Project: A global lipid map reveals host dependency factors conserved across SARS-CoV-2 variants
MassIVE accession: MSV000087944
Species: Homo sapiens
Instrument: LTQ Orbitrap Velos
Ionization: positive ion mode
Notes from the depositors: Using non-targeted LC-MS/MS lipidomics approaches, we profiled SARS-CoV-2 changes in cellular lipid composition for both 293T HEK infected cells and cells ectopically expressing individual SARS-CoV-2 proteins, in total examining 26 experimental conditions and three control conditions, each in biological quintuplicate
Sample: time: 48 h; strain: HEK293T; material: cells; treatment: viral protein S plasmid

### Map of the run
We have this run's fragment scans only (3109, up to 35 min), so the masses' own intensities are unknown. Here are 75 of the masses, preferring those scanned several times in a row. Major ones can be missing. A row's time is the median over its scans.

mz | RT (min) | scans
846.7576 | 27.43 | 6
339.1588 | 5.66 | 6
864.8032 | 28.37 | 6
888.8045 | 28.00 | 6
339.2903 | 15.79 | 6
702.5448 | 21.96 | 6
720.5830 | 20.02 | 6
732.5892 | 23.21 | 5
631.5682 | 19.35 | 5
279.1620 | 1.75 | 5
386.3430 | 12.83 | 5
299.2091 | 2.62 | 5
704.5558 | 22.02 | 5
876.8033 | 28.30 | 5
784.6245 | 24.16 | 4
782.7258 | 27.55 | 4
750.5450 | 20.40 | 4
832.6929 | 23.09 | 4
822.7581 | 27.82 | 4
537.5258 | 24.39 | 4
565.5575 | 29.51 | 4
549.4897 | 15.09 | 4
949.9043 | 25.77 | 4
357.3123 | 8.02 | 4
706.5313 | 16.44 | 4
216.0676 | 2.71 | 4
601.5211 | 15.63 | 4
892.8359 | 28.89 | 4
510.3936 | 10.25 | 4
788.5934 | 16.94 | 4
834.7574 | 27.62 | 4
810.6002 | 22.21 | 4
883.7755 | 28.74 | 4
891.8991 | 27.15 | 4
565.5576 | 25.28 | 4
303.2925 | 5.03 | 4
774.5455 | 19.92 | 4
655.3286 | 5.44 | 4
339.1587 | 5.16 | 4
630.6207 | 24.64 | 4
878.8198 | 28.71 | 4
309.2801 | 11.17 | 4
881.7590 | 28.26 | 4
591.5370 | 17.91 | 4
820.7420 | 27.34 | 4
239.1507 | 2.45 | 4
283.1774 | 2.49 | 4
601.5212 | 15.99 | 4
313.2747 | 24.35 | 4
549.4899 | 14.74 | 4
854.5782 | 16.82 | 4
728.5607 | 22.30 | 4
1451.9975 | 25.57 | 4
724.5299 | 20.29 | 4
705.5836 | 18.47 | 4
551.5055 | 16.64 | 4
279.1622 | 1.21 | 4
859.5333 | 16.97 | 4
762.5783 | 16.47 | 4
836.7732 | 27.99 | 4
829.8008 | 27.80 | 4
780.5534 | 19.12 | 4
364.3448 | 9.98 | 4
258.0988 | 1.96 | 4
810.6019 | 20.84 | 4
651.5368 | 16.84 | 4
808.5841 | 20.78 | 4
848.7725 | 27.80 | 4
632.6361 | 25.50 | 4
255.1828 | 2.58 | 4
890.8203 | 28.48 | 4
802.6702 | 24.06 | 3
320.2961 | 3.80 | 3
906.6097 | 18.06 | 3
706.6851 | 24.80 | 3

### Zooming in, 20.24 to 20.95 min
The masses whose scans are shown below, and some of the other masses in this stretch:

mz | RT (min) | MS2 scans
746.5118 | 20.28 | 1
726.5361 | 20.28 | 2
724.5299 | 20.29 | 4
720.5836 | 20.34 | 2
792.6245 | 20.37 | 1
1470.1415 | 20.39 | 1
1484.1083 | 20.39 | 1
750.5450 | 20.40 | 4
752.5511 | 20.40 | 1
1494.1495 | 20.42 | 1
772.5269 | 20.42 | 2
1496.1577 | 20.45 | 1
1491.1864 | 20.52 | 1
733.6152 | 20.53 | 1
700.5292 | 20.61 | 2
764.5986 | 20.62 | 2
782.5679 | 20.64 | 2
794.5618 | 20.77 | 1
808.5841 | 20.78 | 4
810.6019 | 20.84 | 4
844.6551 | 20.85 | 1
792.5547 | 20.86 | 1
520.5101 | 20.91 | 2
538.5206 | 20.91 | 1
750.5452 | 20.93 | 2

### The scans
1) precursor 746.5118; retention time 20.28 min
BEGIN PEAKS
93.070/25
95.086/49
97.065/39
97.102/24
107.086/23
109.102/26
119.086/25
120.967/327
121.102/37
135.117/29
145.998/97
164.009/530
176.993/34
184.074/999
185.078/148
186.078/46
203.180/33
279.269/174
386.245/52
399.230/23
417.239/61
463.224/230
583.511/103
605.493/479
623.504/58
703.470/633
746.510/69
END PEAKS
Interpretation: Ion formula probably C41H74NNaO7P+.
Peak assignments: 746.510 C41H74NNaO7P+ (precursor); 703.470 C39H69NaO7P+ loss of C2H5N; 605.493 C39H66NaO3+; 583.511 C39H67O3+; 463.224 C23H37NaO6P+; 417.239 C19H39NaO6P+; 386.245 C18H38NNaO4P+; 279.269 C19H35O+; 164.009 C2H8NNaO4P+; 145.998 C2H6NNaO3P+; 95.086 C7H11+

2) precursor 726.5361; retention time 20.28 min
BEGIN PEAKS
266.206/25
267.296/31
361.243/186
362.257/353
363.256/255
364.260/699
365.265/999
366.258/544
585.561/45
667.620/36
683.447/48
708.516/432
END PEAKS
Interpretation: Ion formula probably C41H75NO7P+. What was isolated is the M+2 isotope of that ion.

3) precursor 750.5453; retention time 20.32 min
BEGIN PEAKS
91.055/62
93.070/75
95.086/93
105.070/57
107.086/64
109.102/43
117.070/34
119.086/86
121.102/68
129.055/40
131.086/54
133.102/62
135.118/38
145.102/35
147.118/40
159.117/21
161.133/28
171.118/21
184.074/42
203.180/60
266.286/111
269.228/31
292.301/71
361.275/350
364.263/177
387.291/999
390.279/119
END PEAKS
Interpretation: Ion formula C43H77NO7P+; adduct and structure open.
Peak assignments: 390.279 C20H41NO4P+; 387.291 C25H39O3+; 364.263 C18H39NO4P+; 361.275 C23H37O3+; 292.301 C20H38N+; 266.286 C18H36N+; 203.180 C15H23+; 184.074 C5H15NO4P+; 147.118 C11H15+; 133.102 C10H13+; 131.086 C10H11+; 121.102 C9H13+; 119.086 C9H11+; 109.102 C8H13+; 107.086 C8H11+; 105.070 C8H9+; 95.086 C7H11+; 93.070 C7H9+; 91.055 C7H7+

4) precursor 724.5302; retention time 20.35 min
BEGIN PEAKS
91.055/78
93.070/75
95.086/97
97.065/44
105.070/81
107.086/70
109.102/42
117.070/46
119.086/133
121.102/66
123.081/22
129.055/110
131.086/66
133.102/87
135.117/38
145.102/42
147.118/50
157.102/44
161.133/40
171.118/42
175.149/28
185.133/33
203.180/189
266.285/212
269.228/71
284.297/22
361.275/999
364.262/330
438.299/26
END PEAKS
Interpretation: Ion formula C41H75NO7P+; adduct and structure open. Likely class: Glycerophospholipids.
Peak assignments: 364.262 C18H39NO4P+; 361.275 C23H37O3+; 269.228 C20H29+; 266.285 C18H36N+; 203.180 C15H23+; 171.118 C13H15+; 161.133 C12H17+; 157.102 C12H13+; 147.118 C11H15+; 145.102 C11H13+; 133.102 C10H13+; 131.086 C10H11+; 129.055 C6H9O3+; 121.102 C9H13+; 119.086 C9H11+; 117.070 C9H9+; 109.102 C8H13+; 107.086 C8H11+; 105.070 C8H9+; 97.065 C6H9O+; 95.086 C7H11+; 93.070 C7H9+; 91.055 C7H7+

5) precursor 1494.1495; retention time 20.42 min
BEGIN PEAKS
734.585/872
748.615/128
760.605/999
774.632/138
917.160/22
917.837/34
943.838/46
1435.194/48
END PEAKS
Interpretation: Ion formula probably C80H164N2NaO16P2+. Another ion of the same compound would help confirm this. Some main peaks are unassigned, so the spectrum may be mixed.

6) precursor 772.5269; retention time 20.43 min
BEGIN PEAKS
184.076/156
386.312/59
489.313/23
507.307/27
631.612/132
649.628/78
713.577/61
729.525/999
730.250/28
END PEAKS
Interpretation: Ion formula probably C43H76NNaO7P+. This scan alone may not settle the call.

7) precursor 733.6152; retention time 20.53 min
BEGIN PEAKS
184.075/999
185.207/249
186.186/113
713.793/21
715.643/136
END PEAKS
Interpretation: Ion formula probably C41H84N2O6P+. What was isolated is the M+2 isotope of that ion.

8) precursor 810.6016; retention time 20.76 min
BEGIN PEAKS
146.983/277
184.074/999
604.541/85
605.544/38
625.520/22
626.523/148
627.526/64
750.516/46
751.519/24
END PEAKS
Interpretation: Ion C46H85NO8P+, likely [M+H]+ of C46H84NO8P; structure open. Likely class: Glycerophospholipids.
Peak assignments: 184.074 C5H15NO4P+

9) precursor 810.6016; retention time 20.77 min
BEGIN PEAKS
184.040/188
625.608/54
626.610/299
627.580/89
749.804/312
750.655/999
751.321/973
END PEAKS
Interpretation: Ion formula C46H85NO8P+; adduct and structure open. This scan alone may not settle the call. Some main peaks are unassigned, so the spectrum may be mixed.

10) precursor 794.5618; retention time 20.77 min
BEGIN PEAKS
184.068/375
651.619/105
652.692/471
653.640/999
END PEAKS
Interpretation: Ion formula probably C45H79NO8P+. What was isolated is the M+2 isotope of that ion.

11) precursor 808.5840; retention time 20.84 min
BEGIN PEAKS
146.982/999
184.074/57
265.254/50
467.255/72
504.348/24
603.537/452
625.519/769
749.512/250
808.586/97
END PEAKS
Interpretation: Tentatively the lipid PC 36:2 (C44H84NO8P, [M+Na]+). This scan alone may not settle the call.
Peak assignments: 808.586 C44H84NNaO8P+ (precursor); 749.512 C41H75NaO8P+ loss of C3H9N; 603.537 C39H71O4+; 467.255 C23H41NaO6P+; 265.254 C18H33O+; 146.982 C2H5NaO4P+

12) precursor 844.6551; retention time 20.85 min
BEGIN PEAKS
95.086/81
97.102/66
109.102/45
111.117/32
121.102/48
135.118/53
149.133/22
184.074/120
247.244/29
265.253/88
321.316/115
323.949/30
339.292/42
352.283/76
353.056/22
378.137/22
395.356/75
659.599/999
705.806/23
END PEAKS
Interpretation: Fragments with one fitting formula: 135.118 C10H15+, 97.102 C7H13+, 95.086 C7H11+.

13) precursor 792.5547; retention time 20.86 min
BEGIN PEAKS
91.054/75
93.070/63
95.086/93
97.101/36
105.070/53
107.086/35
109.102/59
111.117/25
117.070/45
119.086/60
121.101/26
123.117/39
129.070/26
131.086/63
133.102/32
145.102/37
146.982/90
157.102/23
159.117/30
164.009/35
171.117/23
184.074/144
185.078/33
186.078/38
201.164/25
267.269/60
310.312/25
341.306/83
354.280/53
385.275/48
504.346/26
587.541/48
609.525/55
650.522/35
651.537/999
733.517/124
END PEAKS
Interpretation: Ion formula probably C45H79NO8P+. Likely class: Glycerophospholipids.
Peak assignments: 651.537 C43H71O4+; 587.541 C39H71O3+; 385.275 C25H37O3+; 354.280 C24H36NO+; 341.306 C21H41O3+; 267.269 C18H35O+; 184.074 C5H15NO4P+; 131.086 C10H11+; 119.086 C9H11+; 117.070 C9H9+; 109.102 C8H13+; 105.070 C8H9+; 95.086 C7H11+; 93.070 C7H9+; 91.054 C7H7+

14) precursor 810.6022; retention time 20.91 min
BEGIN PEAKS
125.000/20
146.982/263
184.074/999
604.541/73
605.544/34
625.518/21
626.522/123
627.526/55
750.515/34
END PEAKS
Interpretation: Ion C46H85NO8P+, likely [M+H]+ of C46H84NO8P; structure open.
Peak assignments: 184.074 C5H15NO4P+

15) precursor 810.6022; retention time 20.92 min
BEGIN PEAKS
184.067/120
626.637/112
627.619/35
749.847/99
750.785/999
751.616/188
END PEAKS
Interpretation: Ion formula probably C46H85NO8P+. Some main peaks are unassigned, so the spectrum may be mixed.

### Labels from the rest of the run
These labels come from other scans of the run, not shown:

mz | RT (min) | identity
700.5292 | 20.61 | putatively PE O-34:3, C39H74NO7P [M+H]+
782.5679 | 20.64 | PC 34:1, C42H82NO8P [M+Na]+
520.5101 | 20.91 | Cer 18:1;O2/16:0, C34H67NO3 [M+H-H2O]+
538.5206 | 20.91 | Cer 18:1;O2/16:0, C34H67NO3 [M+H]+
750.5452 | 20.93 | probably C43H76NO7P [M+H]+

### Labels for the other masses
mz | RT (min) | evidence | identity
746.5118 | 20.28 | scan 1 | tentatively C41H74NNaO7P+
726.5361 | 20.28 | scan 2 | perhaps an isotope peak of C41H75NO7P+
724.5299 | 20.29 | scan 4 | C41H75NO7P+
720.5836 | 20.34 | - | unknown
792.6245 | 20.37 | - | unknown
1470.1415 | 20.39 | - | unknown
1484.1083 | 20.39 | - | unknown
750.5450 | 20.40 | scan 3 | C43H77NO7P+
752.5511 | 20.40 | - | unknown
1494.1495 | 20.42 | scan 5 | tentatively C80H164N2NaO16P2+ (the spectrum may be mixed)
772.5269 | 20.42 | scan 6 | tentatively C43H76NNaO7P+
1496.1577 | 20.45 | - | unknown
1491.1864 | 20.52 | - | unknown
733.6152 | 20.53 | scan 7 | perhaps an isotope peak of C41H84N2O6P+
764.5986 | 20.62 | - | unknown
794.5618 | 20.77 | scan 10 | perhaps an isotope peak of C45H79NO8P+
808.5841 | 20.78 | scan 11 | tentatively PC 36:2, C44H84NO8P [M+Na]+
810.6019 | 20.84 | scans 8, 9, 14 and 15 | probably C46H84NO8P [M+H]+
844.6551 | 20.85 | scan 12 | unknown
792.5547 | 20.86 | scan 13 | tentatively C45H79NO8P+